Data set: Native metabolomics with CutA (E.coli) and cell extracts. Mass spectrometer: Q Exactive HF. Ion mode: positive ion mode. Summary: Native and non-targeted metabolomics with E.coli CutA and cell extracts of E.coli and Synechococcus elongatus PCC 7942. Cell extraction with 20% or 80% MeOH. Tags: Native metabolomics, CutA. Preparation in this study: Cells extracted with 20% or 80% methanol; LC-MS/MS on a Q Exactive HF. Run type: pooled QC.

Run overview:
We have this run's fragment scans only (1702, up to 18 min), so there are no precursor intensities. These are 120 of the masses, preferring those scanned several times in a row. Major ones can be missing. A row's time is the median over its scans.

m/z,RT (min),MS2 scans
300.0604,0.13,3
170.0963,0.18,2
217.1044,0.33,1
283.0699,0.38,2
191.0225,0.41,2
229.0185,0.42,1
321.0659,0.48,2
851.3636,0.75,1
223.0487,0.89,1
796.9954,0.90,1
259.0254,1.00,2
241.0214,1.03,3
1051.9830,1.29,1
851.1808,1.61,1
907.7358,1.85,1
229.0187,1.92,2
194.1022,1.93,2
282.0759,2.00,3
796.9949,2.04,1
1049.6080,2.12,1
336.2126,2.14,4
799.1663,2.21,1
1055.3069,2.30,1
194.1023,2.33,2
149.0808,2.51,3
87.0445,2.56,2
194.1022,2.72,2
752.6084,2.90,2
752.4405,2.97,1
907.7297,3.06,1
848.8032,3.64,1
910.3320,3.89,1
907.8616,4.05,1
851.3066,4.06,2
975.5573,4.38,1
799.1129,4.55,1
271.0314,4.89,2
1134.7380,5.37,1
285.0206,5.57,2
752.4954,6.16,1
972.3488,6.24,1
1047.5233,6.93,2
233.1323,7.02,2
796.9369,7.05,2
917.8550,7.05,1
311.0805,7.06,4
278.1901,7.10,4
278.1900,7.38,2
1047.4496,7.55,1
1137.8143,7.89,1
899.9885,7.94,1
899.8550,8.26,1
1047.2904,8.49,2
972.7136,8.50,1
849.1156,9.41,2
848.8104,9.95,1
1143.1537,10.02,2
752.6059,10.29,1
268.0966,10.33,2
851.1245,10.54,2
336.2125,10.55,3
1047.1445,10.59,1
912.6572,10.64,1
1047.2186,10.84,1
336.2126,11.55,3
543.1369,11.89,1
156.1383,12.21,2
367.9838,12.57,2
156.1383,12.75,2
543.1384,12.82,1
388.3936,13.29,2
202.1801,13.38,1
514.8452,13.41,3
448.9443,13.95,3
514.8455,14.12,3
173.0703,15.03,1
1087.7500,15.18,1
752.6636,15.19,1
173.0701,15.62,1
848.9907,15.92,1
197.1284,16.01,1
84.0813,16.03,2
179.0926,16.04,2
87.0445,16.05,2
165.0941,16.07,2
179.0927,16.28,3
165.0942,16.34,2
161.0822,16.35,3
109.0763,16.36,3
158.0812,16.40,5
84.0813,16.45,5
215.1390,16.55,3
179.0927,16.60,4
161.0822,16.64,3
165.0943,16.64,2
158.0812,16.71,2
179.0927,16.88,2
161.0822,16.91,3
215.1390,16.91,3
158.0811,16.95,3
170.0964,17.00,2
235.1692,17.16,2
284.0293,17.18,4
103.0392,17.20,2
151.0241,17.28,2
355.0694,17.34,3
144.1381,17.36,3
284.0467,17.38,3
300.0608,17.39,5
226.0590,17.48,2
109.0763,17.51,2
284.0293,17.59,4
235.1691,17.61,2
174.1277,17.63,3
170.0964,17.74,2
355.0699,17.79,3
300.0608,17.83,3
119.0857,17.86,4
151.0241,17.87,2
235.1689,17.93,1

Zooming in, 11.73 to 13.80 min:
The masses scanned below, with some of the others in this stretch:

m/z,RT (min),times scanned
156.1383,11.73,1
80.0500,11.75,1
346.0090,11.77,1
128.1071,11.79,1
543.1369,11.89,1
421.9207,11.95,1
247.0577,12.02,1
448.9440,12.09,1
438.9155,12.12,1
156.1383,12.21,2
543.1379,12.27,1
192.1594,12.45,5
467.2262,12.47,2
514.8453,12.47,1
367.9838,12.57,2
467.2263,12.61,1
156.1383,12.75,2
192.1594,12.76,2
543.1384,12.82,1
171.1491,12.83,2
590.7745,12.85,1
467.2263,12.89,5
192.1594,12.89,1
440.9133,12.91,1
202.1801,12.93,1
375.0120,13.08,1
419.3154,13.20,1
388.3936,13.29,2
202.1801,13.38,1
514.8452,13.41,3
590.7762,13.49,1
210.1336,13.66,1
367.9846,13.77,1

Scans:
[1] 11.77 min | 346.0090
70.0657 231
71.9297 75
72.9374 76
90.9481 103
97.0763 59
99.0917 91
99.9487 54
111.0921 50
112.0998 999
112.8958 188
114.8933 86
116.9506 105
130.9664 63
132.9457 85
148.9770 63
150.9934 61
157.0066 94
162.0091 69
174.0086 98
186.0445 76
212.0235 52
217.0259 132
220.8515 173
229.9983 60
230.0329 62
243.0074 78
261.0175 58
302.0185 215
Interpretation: By mass alone: 99.0917 C5H11N2+, 97.0763 C5H9N2+.

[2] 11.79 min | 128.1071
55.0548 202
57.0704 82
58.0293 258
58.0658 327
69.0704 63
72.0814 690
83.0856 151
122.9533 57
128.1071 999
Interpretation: Composition C7H14NO+; not identified further. (p = 0.97).
Peaks: m/z 55.0548 C4H7+ | m/z 57.0704 C4H9+ | m/z 58.0293 C2H4NO+ | m/z 58.0658 C3H8N+ | m/z 69.0704 C5H9+ | m/z 72.0814 C4H10N+ | m/z 83.0856 C6H11+ | m/z 128.1071 C7H14NO+ precursor

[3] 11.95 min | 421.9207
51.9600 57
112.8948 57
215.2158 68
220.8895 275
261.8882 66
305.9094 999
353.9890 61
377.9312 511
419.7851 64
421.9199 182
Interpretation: Likely inorganic or metal-containing ion. (p = 0.65)

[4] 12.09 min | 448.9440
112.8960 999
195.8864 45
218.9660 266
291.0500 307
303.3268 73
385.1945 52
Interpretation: Likely inorganic or metal-containing ion. (p = 0.65)

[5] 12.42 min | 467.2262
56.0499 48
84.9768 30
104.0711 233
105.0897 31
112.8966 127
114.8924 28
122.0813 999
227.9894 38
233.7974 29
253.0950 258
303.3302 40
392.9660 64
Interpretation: By mass alone: 122.0813 C4H12NO3+, 104.0711 C4H10NO2+.

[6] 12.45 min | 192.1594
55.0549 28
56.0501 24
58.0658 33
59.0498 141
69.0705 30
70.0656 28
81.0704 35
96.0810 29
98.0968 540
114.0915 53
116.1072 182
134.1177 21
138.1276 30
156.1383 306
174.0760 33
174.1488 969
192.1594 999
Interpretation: Neutral formula C9H21NO3 ([M+H]+); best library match Triisopropanolamine, SMILES CC(O)CN(CC(C)O)CC(C)O. Regioisomers cannot be ruled out by MS2.
Peaks: m/z 59.0498 C3H7O+ | m/z 81.0704 C6H9+ | m/z 96.0810 C6H10N+ | m/z 98.0968 C6H12N+ | m/z 114.0915 C6H12NO+ | m/z 116.1072 C6H14NO+ | m/z 138.1276 C9H16N+ | m/z 156.1383 C9H18NO+ | m/z 174.1488 C9H20NO2+ | m/z 192.1594 C9H22NO3+ precursor

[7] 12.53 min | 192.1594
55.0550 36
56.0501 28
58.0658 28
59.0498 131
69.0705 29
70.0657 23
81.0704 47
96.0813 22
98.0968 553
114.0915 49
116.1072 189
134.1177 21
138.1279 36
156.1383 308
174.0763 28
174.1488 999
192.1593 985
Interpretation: Triisopropanolamine, C9H21NO3, [M+H]+, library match (level 2). SMILES CC(O)CN(CC(C)O)CC(C)O No standard was run, so an isomer is possible.
Peaks: m/z 59.0498 C3H7O+ | m/z 81.0704 C6H9+ | m/z 96.0813 C6H10N+ | m/z 98.0968 C6H12N+ | m/z 114.0915 C6H12NO+ | m/z 116.1072 C6H14NO+ | m/z 138.1279 C9H16N+ | m/z 156.1383 C9H18NO+ | m/z 174.1488 C9H20NO2+ | m/z 192.1593 C9H22NO3+ precursor

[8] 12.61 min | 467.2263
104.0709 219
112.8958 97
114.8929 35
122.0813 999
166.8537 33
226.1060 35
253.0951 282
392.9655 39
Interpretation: Formula only (level 4): C23H29F3N4O3, [M+H]+.
Peaks: m/z 104.0709 C4H10NO2+ | m/z 122.0813 C4H12NO3+ | m/z 253.0951 C13H12F3N2+

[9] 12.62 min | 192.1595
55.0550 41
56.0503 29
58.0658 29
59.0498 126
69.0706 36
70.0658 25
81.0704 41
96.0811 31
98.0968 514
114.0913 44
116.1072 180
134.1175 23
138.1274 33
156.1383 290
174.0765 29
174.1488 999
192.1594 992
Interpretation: Neutral formula C9H21NO3 ([M+H]+); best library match Triisopropanolamine, SMILES CC(O)CN(CC(C)O)CC(C)O.
Peaks: m/z 59.0498 C3H7O+ | m/z 81.0704 C6H9+ | m/z 96.0811 C6H10N+ | m/z 98.0968 C6H12N+ | m/z 114.0913 C6H12NO+ | m/z 116.1072 C6H14NO+ | m/z 138.1274 C9H16N+ | m/z 156.1383 C9H18NO+ | m/z 174.1488 C9H20NO2+ | m/z 192.1594 C9H22NO3+ precursor

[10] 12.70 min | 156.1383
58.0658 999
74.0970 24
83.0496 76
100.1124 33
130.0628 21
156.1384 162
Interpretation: Composition C9H18NO+; not identified further. (p = 1.00). Likely class: Piperidines. Possibly formed in the source.
Peaks: m/z 58.0658 C3H8N+ | m/z 83.0496 C5H7O+ | m/z 156.1384 C9H18NO+ precursor

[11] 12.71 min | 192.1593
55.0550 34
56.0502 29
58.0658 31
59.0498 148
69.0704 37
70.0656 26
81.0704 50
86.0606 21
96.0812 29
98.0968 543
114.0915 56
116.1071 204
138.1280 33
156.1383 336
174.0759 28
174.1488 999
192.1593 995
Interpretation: [M+H]+, C9H21NO3, C(C)(O)CN(CC(C)O)CC(C)O, Triisopropanolamine [level 2].
Peaks: m/z 59.0498 C3H7O+ | m/z 81.0704 C6H9+ | m/z 96.0812 C6H10N+ | m/z 98.0968 C6H12N+ | m/z 114.0915 C6H12NO+ | m/z 116.1071 C6H14NO+ | m/z 138.1280 C9H16N+ | m/z 156.1383 C9H18NO+ | m/z 174.1488 C9H20NO2+ | m/z 192.1593 C9H22NO3+ precursor

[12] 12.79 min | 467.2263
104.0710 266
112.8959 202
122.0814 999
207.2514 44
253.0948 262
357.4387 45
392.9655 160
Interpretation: C23H30F3N4O3+ fits the precursor's mass; [M+H]+ of C23H29F3N4O3. Structure not assigned.
Peaks: m/z 104.0710 C4H10NO2+ | m/z 122.0814 C4H12NO3+ | m/z 253.0948 C13H12F3N2+

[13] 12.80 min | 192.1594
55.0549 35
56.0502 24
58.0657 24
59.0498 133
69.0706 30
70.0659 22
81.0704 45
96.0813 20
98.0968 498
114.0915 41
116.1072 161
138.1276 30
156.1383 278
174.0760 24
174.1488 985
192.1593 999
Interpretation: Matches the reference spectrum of Triisopropanolamine. Formula C9H21NO3, ion [M+H]+, structure CC(O)CN(CC(C)O)CC(C)O. Regioisomers cannot be ruled out by MS2.
Peaks: m/z 59.0498 C3H7O+ | m/z 81.0704 C6H9+ | m/z 96.0813 C6H10N+ | m/z 98.0968 C6H12N+ | m/z 114.0915 C6H12NO+ | m/z 116.1072 C6H14NO+ | m/z 138.1276 C9H16N+ | m/z 156.1383 C9H18NO+ | m/z 174.1488 C9H20NO2+ | m/z 192.1593 C9H22NO3+ precursor

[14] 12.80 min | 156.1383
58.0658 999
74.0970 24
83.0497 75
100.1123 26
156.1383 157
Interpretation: Composition C9H18NO+; not identified further. Possibly formed in the source. (p = 1.00).
Peaks: m/z 58.0658 C3H8N+ | m/z 83.0497 C5H7O+ | m/z 156.1383 C9H18NO+ precursor

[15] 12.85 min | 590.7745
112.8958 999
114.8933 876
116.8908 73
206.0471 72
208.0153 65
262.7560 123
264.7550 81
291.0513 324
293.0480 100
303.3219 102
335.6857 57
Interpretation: Likely inorganic or metal-containing ion. (p = 0.80)

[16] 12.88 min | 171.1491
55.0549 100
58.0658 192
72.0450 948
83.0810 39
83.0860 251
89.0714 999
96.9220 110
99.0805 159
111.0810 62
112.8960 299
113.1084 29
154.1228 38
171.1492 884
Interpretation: Ion C9H19N2O+, likely [M+H]+ of C9H18N2O; structure open. (p = 0.95). Likely class: Organic carbonic acids and derivatives.
Structure candidates for C9H18N2O [M+H]+, most likely first: 3-Cyclohexyl-1,1-dimethylurea, CN(C)C(=O)NC1CCCCC1 0.26 | other 0.74
Peaks: m/z 55.0549 C4H7+ | m/z 58.0658 C3H8N+ | m/z 72.0450 C3H6NO+ | m/z 83.0860 C6H11+ | m/z 89.0714 C3H9N2O+ | m/z 99.0805 C6H11O+ | m/z 111.0810 C7H11O+ | m/z 171.1492 C9H19N2O+ precursor

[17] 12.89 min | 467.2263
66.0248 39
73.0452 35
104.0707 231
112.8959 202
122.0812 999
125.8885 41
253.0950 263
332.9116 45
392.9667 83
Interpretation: Formula only (level 4): C23H29F3N4O3, [M+H]+.
Peaks: m/z 104.0707 C4H10NO2+ | m/z 122.0812 C4H12NO3+ | m/z 253.0950 C13H12F3N2+

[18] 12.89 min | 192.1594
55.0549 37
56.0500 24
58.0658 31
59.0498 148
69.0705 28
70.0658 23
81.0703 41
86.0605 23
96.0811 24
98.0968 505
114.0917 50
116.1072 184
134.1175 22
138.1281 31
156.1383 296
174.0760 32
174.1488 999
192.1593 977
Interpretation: Putatively Triisopropanolamine (C9H21NO3, [M+H]+): C(C(C)O)N(CC(C)O)CC(C)O.
Peaks: m/z 59.0498 C3H7O+ | m/z 81.0703 C6H9+ | m/z 96.0811 C6H10N+ | m/z 98.0968 C6H12N+ | m/z 114.0917 C6H12NO+ | m/z 116.1072 C6H14NO+ | m/z 138.1281 C9H16N+ | m/z 156.1383 C9H18NO+ | m/z 174.1488 C9H20NO2+ | m/z 192.1593 C9H22NO3+ precursor

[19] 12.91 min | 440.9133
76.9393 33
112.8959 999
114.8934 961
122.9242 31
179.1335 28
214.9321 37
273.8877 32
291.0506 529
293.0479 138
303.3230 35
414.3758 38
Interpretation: Likely inorganic or metal-containing ion. (p = 0.80)

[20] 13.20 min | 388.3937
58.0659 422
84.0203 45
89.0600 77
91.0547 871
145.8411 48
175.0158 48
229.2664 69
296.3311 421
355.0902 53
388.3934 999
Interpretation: N-Benzyldimethylstearyl ammonium, CCCCCCCCCCCCCCCCCC[N+](C)(C)Cc1ccccc1 or a close isomer (C27H50N, [M]+). (p = 0.96).
Peaks: m/z 58.0659 C3H8N+ | m/z 91.0547 C7H7+ | m/z 296.3311 C20H42N+ | m/z 388.3934 C27H50N+ precursor

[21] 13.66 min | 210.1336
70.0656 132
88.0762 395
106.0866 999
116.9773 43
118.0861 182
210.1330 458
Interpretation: [M+H]+ of C8H19NO5; a weak lead is bis-tris, OCCN(CCO)C(CO)(CO)CO or something close to it. (p = 0.65). Likely class: Organonitrogen compounds.
Structure candidates for C8H19NO5 [M+H]+, most likely first: bis-tris, OCCN(CCO)C(CO)(CO)CO 0.49 | other 0.51
Peaks: m/z 70.0656 C4H8N+ | m/z 88.0762 C4H10NO+ | m/z 106.0866 C4H12NO2+ | m/z 118.0861 C5H12NO2+ | m/z 210.1330 C8H20NO5+ precursor

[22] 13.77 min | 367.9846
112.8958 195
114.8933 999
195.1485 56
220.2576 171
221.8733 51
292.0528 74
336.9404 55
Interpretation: Likely inorganic or metal-containing ion. (p = 0.80)

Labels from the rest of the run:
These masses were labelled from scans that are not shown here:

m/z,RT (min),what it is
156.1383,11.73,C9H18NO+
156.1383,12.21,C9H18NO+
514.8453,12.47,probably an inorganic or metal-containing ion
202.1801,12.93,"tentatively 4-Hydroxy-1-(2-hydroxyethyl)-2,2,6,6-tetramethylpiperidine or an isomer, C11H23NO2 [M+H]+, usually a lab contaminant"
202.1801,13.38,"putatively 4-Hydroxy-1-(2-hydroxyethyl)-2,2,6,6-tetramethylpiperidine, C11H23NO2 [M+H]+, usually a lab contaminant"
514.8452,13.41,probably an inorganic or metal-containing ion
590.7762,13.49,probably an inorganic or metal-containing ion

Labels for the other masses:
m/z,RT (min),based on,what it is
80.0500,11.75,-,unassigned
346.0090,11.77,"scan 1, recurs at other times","unassigned (perhaps background, or a peak's tail)"
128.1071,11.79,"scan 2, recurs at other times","C7H14NO+ (perhaps background, or a peak's tail)"
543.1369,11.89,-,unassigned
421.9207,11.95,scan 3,probably an inorganic or metal-containing ion
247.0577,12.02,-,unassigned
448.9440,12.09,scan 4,probably an inorganic or metal-containing ion
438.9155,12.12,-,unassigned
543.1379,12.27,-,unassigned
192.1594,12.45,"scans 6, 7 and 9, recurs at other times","putatively Triisopropanolamine, C9H21NO3 [M+H]+, usually a lab contaminant (perhaps background, or a peak's tail)"
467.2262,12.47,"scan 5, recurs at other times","unassigned (perhaps background, or a peak's tail)"
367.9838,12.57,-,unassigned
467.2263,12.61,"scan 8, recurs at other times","probably C23H29F3N4O3 [M+H]+ (perhaps background, or a peak's tail)"
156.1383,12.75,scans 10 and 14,C9H18NO+
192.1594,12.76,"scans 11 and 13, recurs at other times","putatively Triisopropanolamine, C9H21NO3 [M+H]+, usually a lab contaminant (perhaps background, or a peak's tail)"
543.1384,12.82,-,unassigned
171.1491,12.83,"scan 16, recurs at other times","probably C9H18N2O [M+H]+ (perhaps background, or a peak's tail)"
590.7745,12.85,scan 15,probably an inorganic or metal-containing ion
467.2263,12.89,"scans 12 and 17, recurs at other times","probably C23H29F3N4O3 [M+H]+ (perhaps background, or a peak's tail)"
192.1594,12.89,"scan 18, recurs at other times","putatively Triisopropanolamine, C9H21NO3 [M+H]+, usually a lab contaminant (perhaps background, or a peak's tail)"
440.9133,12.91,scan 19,probably an inorganic or metal-containing ion
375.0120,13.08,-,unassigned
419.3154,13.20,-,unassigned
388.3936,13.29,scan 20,"N-Benzyldimethylstearyl ammonium or an isomer, C27H50N [M]+, usually a lab contaminant"
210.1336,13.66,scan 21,"tentatively bis-tris or an isomer, C8H19NO5 [M+H]+, usually a lab contaminant"
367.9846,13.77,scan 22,probably an inorganic or metal-containing ion